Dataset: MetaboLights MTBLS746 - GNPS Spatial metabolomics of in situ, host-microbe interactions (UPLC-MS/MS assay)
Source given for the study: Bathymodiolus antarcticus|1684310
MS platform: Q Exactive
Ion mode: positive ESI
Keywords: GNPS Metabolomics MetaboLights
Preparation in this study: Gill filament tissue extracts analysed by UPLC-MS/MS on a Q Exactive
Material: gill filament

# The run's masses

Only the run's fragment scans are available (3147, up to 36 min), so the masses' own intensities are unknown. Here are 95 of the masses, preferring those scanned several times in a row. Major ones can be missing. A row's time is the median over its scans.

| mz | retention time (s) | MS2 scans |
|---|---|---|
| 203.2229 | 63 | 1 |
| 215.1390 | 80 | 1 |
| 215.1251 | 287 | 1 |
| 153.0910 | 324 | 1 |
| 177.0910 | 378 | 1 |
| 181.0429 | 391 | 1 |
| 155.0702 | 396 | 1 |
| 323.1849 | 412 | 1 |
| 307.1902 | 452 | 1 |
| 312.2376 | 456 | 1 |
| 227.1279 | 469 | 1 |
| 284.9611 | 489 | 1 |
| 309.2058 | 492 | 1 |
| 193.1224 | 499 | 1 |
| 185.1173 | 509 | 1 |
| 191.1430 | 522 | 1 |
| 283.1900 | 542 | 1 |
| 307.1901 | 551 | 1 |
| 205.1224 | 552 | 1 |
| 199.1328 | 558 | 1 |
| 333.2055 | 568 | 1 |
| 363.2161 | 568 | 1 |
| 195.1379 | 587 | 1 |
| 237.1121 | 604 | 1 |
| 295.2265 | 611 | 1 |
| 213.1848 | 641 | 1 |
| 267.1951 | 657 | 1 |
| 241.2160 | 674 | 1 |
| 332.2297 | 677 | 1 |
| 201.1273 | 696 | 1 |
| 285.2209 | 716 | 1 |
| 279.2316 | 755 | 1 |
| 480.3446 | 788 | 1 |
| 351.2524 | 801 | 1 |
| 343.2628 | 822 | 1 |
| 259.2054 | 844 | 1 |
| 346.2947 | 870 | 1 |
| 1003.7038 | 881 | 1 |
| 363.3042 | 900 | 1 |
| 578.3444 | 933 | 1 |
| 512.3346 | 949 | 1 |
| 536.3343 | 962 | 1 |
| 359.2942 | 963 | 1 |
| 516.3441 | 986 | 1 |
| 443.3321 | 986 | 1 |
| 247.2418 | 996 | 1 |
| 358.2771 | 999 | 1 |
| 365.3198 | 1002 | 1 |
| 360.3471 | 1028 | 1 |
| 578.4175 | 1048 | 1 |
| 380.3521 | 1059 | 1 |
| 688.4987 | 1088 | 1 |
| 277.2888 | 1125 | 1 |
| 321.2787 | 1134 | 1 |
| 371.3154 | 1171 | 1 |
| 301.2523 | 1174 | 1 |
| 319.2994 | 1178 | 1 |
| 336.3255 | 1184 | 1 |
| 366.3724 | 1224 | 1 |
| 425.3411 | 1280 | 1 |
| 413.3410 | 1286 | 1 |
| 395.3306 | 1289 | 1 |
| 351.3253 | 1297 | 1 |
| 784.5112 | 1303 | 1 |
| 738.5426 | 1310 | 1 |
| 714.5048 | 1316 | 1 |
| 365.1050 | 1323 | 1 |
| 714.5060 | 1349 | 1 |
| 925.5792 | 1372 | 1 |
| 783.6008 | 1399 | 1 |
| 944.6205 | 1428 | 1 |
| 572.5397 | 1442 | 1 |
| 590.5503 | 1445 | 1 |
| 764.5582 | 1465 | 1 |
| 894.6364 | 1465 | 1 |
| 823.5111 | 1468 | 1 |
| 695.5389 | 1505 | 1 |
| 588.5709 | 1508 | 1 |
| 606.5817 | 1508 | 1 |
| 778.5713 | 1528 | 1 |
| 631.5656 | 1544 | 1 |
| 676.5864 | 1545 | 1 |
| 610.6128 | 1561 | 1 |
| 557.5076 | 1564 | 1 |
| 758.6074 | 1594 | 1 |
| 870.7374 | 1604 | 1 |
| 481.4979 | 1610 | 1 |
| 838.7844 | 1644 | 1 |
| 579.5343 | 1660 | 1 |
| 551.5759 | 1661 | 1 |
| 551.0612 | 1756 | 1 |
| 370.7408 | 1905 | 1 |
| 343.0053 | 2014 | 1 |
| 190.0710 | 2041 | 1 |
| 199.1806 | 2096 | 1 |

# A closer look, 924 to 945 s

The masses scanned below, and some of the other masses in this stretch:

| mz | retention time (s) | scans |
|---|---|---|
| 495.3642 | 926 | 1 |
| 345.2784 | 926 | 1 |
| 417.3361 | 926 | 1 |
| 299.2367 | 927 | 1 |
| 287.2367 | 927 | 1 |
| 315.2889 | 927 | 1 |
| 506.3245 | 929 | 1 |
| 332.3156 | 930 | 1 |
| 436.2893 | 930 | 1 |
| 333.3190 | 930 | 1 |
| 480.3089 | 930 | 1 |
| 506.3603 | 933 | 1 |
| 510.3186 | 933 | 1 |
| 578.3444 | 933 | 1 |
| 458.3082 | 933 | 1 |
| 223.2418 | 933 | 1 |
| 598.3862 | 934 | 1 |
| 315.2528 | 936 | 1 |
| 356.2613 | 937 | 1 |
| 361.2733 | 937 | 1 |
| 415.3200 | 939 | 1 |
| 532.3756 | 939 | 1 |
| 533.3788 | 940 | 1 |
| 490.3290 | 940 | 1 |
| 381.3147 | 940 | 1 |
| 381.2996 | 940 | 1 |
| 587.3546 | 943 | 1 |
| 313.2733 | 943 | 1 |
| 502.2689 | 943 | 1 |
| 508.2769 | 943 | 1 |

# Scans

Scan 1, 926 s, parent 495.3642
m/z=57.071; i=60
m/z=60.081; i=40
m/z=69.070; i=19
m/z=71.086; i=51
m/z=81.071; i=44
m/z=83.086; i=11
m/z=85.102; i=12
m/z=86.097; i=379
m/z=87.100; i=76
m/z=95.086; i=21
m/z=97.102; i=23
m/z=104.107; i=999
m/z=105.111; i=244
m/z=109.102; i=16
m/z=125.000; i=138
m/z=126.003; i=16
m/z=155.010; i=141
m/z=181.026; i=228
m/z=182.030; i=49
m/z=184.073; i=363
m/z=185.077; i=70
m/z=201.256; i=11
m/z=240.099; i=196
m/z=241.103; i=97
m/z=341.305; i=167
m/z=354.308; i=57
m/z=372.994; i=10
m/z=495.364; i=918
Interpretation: By mass alone: 104.107 C5H14NO+, 86.097 C5H12N+, 71.086 C5H11+. Commonly read as 104.107 (choline), though other structures fit.

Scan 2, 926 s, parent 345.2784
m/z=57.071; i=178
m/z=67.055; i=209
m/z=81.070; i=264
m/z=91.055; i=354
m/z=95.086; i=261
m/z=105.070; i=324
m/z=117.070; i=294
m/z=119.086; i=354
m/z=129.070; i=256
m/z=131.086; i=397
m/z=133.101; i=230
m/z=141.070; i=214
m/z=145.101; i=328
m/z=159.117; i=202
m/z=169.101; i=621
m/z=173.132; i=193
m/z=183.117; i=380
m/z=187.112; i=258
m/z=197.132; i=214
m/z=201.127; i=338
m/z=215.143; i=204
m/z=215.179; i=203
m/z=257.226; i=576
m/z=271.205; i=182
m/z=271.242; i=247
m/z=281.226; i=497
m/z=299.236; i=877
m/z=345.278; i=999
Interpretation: Best ion formula, uncertain: C23H37O2+.
Fragment ions: 57.071: C4H9+; 67.055: C5H7+; 81.070: C6H9+; 91.055: C7H7+; 95.086: C7H11+; 105.070: C8H9+; 117.070: C9H9+; 119.086: C9H11+; 129.070: C10H9+; 131.086: C10H11+; 133.101: C10H13+; 141.070: C11H9+; 145.101: C11H13+; 159.117: C12H15+; 169.101: C13H13+; 173.132: C13H17+; 183.117: C14H15+; 187.112: C13H15O+; 201.127: C14H17O+; 215.143: C15H19O+; 215.179: C16H23+; 257.226: C19H29+ loss of C4H8O2; 271.205: C19H27O+ loss of C4H10O; 345.278: precursor

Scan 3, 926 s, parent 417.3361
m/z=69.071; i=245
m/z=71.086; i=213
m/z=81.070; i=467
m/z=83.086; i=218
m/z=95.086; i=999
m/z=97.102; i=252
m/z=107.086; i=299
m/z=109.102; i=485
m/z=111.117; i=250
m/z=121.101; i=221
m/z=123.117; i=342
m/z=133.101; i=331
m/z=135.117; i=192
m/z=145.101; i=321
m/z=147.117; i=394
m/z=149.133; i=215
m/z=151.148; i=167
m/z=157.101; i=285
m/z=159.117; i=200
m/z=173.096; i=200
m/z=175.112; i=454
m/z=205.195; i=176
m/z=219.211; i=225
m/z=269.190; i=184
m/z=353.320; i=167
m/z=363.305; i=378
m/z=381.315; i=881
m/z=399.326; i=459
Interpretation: The ion is C27H45O3+.
Structure candidates for C27H44O3 [M+H]+, most likely first: Calcitriol, C=C1C(=CC=C2CCCC3(C)C2CCC3C(C)CCCC(C)(C)O)CC(O)CC1O (0.07); C=C1CCC(O)C(O)C1=CC=C1CCCC2(C)C1CCC2C(C)CCCC(C)(C)O (0.05); Tacalcitol, C=C1C(=CC=C2CCCC3(C)C2CCC3C(C)CCC(O)C(C)C)CC(O)CC1O (0.04); something else (0.84)
Fragment ions: 69.071: C5H9+; 71.086: C5H11+; 81.070: C6H9+; 83.086: C6H11+; 95.086: C7H11+; 97.102: C7H13+; 107.086: C8H11+; 109.102: C8H13+; 111.117: C8H15+; 123.117: C9H15+; 133.101: C10H13+; 135.117: C10H15+; 145.101: C11H13+; 147.117: C11H15+; 149.133: C11H17+; 151.148: C11H19+; 157.101: C12H13+; 159.117: C12H15+; 173.096: C12H13O+; 175.112: C12H15O+; 205.195: C15H25+; 219.211: C16H27+; 363.305: C27H39+ loss of 3 H2O; 399.326: C27H43O2+ loss of H2O

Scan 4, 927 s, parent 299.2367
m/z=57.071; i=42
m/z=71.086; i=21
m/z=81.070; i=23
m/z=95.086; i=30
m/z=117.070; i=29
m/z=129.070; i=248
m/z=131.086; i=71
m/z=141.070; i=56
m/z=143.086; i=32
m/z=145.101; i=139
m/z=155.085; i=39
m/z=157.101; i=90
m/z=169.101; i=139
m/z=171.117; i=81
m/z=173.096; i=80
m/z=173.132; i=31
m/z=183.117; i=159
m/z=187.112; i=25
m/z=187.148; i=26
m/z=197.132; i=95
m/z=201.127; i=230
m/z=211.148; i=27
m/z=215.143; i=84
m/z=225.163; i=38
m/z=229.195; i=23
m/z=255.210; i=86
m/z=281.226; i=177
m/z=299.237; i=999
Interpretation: The ion is C21H31O+.
Fragment ions: 57.071: C4H9+; 71.086: C5H11+; 81.070: C6H9+; 95.086: C7H11+; 117.070: C9H9+; 129.070: C10H9+; 131.086: C10H11+; 141.070: C11H9+; 143.086: C11H11+; 145.101: C11H13+; 155.085: C12H11+; 157.101: C12H13+; 169.101: C13H13+; 171.117: C13H15+; 173.096: C12H13O+; 173.132: C13H17+; 183.117: C14H15+; 187.112: C13H15O+; 187.148: C14H19+; 197.132: C15H17+; 201.127: C14H17O+ loss of C7H14; 211.148: C16H19+ loss of C5H12O; 215.143: C15H19O+ loss of C6H12; 225.163: C17H21+ loss of C4H10O; 229.195: C17H25+ loss of C4H6O; 255.210: C19H27+ loss of C2H4O; 299.237: precursor

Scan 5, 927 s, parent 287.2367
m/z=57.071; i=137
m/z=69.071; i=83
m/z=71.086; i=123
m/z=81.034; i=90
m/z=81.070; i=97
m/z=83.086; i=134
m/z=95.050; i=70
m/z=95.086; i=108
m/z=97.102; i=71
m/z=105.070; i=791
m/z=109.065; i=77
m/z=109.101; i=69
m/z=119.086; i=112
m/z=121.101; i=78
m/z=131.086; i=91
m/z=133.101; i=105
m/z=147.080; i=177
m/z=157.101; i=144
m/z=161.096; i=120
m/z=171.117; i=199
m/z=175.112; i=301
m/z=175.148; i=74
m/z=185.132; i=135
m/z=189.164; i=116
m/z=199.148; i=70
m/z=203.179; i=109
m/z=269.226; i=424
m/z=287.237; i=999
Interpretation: The ion is C20H31O+.
Fragment ions: 57.071: C4H9+; 69.071: C5H9+; 71.086: C5H11+; 81.034: C5H5O+; 81.070: C6H9+; 83.086: C6H11+; 95.050: C6H7O+; 95.086: C7H11+; 97.102: C7H13+; 105.070: C8H9+; 109.065: C7H9O+; 109.101: C8H13+; 119.086: C9H11+; 131.086: C10H11+; 133.101: C10H13+; 147.080: C10H11O+; 157.101: C12H13+; 161.096: C11H13O+; 171.117: C13H15+; 175.112: C12H15O+; 175.148: C13H19+; 185.132: C14H17+; 189.164: C14H21+ loss of C6H10O; 199.148: C15H19+ loss of C5H12O; 203.179: C15H23+ loss of C5H8O; 287.237: precursor

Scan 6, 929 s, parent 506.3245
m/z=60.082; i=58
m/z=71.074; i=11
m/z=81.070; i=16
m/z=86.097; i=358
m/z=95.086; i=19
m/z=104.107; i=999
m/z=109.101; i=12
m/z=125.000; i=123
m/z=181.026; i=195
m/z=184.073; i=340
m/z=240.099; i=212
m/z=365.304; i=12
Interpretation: Level 3: LPC 17:2 | C25H48NO7P | [M+H]+.
Fragment ions: 60.082: C3H10N+; 86.097: C5H12N+; 104.107: C5H14NO+; 125.000: C2H6O4P+; 181.026: C5H10O5P+; 184.073: C5H15NO4P+; 240.099: C8H19NO5P+

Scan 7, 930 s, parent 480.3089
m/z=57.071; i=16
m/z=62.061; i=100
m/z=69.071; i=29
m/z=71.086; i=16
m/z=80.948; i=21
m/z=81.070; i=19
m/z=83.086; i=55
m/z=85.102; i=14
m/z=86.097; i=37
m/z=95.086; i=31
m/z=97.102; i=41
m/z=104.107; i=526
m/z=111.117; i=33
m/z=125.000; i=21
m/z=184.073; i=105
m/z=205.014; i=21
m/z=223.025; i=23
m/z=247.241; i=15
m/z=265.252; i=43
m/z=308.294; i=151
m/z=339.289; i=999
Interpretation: The ion is C23H47NO7P+.

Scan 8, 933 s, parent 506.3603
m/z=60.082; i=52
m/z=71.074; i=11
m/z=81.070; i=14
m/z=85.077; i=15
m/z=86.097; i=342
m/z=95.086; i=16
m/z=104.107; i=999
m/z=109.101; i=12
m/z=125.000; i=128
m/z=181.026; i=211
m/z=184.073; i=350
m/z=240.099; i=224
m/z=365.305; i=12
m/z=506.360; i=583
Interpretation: [M+H]+ of LPC O-18:2, C26H52NO6P.
Fragment ions: 60.082: C3H10N+; 86.097: C5H12N+; 104.107: C5H14NO+; 125.000: C2H6O4P+; 181.026: C5H10O5P+; 184.073: C5H15NO4P+; 240.099: C8H19NO5P+; 506.360: precursor

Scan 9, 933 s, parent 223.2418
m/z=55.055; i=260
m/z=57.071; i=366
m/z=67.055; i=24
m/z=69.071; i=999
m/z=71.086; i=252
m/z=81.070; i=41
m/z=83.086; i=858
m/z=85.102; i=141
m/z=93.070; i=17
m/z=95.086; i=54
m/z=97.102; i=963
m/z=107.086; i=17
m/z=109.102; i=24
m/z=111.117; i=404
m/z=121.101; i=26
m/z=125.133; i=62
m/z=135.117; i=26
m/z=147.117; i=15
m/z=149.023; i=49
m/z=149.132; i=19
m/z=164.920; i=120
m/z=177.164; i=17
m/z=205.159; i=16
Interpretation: The ion is C16H31+.
Fragment ions: 55.055: C4H7+; 57.071: C4H9+; 69.071: C5H9+; 71.086: C5H11+; 81.070: C6H9+; 83.086: C6H11+; 85.102: C6H13+; 95.086: C7H11+; 97.102: C7H13+; 111.117: C8H15+; 125.133: C9H17+ loss of C7H14

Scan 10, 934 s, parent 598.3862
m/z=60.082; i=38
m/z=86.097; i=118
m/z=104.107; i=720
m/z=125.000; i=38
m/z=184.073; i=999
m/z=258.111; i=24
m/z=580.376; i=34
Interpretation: Level 3: LPC 24:5 | C32H56NO7P | [M+H]+. Double-bond position and branching are not determined.
Fragment ions: 86.097: C5H12N+; 104.107: C5H14NO+; 184.073: C5H15NO4P+

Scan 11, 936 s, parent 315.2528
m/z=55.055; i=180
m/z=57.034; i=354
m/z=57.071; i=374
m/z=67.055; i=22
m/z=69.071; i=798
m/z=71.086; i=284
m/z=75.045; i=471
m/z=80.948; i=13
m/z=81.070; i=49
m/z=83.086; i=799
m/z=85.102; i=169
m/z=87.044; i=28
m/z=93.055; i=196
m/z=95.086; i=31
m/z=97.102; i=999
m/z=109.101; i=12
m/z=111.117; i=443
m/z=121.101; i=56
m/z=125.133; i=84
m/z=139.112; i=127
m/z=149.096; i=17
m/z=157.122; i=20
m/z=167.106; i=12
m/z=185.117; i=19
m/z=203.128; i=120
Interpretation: Likely formula C18H34O4 ([M+H]+, ion C18H35O4+).
Fragment ions: 55.055: C4H7+; 57.034: C3H5O+; 57.071: C4H9+; 69.071: C5H9+; 71.086: C5H11+; 75.045: C3H7O2+; 81.070: C6H9+; 83.086: C6H11+; 85.102: C6H13+; 93.055: C3H9O3+; 97.102: C7H13+; 111.117: C8H15+; 125.133: C9H17+; 139.112: C9H15O+; 203.128: C10H19O4+

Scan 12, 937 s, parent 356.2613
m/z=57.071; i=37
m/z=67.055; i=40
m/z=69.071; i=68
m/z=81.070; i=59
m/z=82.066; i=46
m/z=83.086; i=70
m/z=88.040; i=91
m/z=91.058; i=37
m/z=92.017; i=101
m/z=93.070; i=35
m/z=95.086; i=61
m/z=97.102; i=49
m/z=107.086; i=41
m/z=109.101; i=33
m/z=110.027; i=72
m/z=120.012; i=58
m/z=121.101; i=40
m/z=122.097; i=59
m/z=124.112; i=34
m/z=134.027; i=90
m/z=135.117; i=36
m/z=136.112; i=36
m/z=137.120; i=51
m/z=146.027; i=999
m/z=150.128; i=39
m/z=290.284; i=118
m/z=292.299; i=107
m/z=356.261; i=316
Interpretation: Best ion formula, uncertain: C20H38NO2S+.
Fragment ions: 67.055: C5H7+; 69.071: C5H9+; 81.070: C6H9+; 82.066: C5H8N+; 83.086: C6H11+; 88.040: C3H6NO2+; 92.017: C2H6NOS+; 95.086: C7H11+; 97.102: C7H13+; 107.086: C8H11+; 110.027: C2H8NO2S+; 120.012: C3H6NO2S+; 122.097: C8H12N+; 134.027: C4H8NO2S+; 146.027: C5H8NO2S+; 356.261: precursor

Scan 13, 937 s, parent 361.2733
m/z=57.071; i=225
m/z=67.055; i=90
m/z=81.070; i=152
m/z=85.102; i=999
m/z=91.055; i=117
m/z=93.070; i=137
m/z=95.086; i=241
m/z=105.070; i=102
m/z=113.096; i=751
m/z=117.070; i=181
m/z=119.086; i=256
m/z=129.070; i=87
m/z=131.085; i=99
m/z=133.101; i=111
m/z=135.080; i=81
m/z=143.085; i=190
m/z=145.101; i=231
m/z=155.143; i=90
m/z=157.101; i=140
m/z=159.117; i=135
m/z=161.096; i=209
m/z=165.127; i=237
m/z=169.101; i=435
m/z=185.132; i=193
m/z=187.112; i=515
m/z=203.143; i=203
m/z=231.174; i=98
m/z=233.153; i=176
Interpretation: The ion is C23H37O3+.
Fragment ions: 57.071: C4H9+; 67.055: C5H7+; 81.070: C6H9+; 85.102: C6H13+; 91.055: C7H7+; 93.070: C7H9+; 95.086: C7H11+; 105.070: C8H9+; 113.096: C7H13O+; 117.070: C9H9+; 119.086: C9H11+; 129.070: C10H9+; 131.085: C10H11+; 133.101: C10H13+; 135.080: C9H11O+; 143.085: C11H11+; 145.101: C11H13+; 155.143: C10H19O+; 157.101: C12H13+; 159.117: C12H15+; 161.096: C11H13O+; 165.127: C11H17O+; 169.101: C13H13+; 185.132: C14H17+; 187.112: C13H15O+; 203.143: C14H19O+; 233.153: C15H21O2+

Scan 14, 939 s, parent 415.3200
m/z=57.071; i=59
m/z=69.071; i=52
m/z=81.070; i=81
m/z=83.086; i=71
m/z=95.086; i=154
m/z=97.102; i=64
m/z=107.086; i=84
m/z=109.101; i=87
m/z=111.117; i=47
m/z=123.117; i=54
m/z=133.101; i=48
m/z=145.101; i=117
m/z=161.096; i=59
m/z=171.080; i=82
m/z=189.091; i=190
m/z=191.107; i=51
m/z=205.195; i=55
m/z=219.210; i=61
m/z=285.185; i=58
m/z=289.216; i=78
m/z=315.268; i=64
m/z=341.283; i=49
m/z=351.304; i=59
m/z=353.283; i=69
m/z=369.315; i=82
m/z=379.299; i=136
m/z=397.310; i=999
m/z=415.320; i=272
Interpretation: The ion is C27H43O3+.

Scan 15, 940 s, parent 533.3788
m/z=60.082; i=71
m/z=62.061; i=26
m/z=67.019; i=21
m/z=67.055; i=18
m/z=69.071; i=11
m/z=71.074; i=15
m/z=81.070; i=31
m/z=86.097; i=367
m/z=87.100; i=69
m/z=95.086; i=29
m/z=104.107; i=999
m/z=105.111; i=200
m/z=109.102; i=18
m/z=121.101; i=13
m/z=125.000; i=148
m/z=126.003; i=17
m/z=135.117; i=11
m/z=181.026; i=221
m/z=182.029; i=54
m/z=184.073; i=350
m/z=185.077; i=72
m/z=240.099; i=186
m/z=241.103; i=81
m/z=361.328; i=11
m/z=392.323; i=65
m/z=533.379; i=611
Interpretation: Tentatively the lipid LPC O-20:3 (C28H54NO6P, [M+H]+). The selected precursor is its M+1 isotope peak.

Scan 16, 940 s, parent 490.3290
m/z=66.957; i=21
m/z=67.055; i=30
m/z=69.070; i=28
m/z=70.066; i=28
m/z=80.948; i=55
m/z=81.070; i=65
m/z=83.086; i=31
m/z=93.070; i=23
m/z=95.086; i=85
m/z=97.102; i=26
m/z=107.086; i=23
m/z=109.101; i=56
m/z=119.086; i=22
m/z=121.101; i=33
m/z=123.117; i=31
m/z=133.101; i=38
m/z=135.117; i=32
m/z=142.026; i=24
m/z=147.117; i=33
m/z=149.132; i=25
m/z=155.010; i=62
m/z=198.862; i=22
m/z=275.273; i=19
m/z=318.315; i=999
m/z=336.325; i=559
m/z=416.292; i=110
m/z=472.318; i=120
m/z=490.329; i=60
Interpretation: The ion is C25H49NO6P+.

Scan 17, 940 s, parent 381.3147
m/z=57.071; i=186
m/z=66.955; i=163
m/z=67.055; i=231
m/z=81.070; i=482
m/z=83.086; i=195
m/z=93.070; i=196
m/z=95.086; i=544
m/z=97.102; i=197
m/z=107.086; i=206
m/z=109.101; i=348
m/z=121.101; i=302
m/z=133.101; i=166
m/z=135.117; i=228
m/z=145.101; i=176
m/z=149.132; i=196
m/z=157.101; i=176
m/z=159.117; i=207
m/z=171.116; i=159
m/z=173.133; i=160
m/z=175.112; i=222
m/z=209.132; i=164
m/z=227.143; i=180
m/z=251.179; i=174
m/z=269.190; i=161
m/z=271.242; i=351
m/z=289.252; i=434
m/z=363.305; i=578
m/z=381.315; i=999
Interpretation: The ion is C27H41O+.
Fragment ions: 57.071: C4H9+; 67.055: C5H7+; 81.070: C6H9+; 83.086: C6H11+; 93.070: C7H9+; 95.086: C7H11+; 97.102: C7H13+; 107.086: C8H11+; 109.101: C8H13+; 133.101: C10H13+; 135.117: C10H15+; 145.101: C11H13+; 149.132: C11H17+; 157.101: C12H13+; 159.117: C12H15+; 171.116: C13H15+; 173.133: C13H17+; 175.112: C12H15O+; 209.132: C16H17+; 227.143: C16H19O+; 269.190: C19H25O+; 363.305: C27H39+ loss of H2O; 381.315: precursor

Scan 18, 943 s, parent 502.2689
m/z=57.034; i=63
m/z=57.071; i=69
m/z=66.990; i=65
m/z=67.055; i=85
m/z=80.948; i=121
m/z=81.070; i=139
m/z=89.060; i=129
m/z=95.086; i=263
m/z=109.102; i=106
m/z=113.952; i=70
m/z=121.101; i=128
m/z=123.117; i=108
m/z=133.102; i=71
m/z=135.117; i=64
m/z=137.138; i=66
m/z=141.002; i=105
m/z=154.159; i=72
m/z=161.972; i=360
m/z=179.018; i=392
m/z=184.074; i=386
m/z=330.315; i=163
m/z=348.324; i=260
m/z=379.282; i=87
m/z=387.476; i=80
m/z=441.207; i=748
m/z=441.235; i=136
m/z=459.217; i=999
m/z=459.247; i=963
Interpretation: By mass alone: 135.117 C10H15+, 133.102 C10H13+, 123.117 C9H15+, 109.102 C8H13+, 95.086 C7H11+, 89.060 C4H9O2+, 81.070 C6H9+, 67.055 C5H7+.

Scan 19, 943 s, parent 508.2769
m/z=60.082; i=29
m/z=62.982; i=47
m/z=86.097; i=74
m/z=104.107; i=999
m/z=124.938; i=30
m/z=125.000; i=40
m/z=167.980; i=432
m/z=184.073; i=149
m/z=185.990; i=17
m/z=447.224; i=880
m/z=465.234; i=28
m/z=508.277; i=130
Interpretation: By mass alone: 104.107 C5H14NO+, 86.097 C5H12N+. Commonly read as 104.107 (choline), though other structures fit.

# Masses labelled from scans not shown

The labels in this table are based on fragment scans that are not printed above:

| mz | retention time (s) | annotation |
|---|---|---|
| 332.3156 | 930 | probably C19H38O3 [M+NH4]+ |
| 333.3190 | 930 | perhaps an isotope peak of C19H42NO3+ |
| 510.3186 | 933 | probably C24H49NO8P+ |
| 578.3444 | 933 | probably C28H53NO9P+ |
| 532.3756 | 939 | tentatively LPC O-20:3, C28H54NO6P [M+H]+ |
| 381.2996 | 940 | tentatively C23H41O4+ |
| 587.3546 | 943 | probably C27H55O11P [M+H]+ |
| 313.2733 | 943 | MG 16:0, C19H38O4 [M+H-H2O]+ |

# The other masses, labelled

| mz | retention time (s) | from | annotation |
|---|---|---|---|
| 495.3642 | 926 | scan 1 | unknown |
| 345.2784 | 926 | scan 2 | tentatively C23H37O2+ |
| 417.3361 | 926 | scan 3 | C27H45O3+ |
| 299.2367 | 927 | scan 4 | C21H31O+ |
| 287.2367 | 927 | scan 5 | C20H31O+ |
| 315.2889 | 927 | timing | probably [M+H]+ of the molecule that gives 332.3156 (C19H38O3) |
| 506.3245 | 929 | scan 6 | LPC 17:2, C25H48NO7P [M+H]+ |
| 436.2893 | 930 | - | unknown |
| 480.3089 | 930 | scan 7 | probably C23H47NO7P+ |
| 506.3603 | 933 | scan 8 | LPC O-18:2, C26H52NO6P [M+H]+ |
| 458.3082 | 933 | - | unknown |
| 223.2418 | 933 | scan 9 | C16H31+ |
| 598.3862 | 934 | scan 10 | LPC 24:5, C32H56NO7P [M+H]+ |
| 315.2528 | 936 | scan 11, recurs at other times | probably C18H34O4 [M+H]+ (perhaps background, or a peak's tail) |
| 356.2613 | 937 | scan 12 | tentatively C20H38NO2S+ |
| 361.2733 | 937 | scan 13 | C23H37O3+ |
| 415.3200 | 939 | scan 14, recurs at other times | probably C27H43O3+ (perhaps background, or a peak's tail) |
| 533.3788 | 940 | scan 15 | perhaps an isotope peak of C28H55NO6P+ |
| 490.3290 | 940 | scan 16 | probably C25H49NO6P+ |
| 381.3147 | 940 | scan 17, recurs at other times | C27H41O+ (perhaps background, or a peak's tail) |
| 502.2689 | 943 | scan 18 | unknown |
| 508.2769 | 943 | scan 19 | unknown |

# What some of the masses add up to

- At 930 s, 2 masses probably come from one molecule, C19H38O3: 332.3156 [M+NH4]+ and 315.2889 [M+H]+.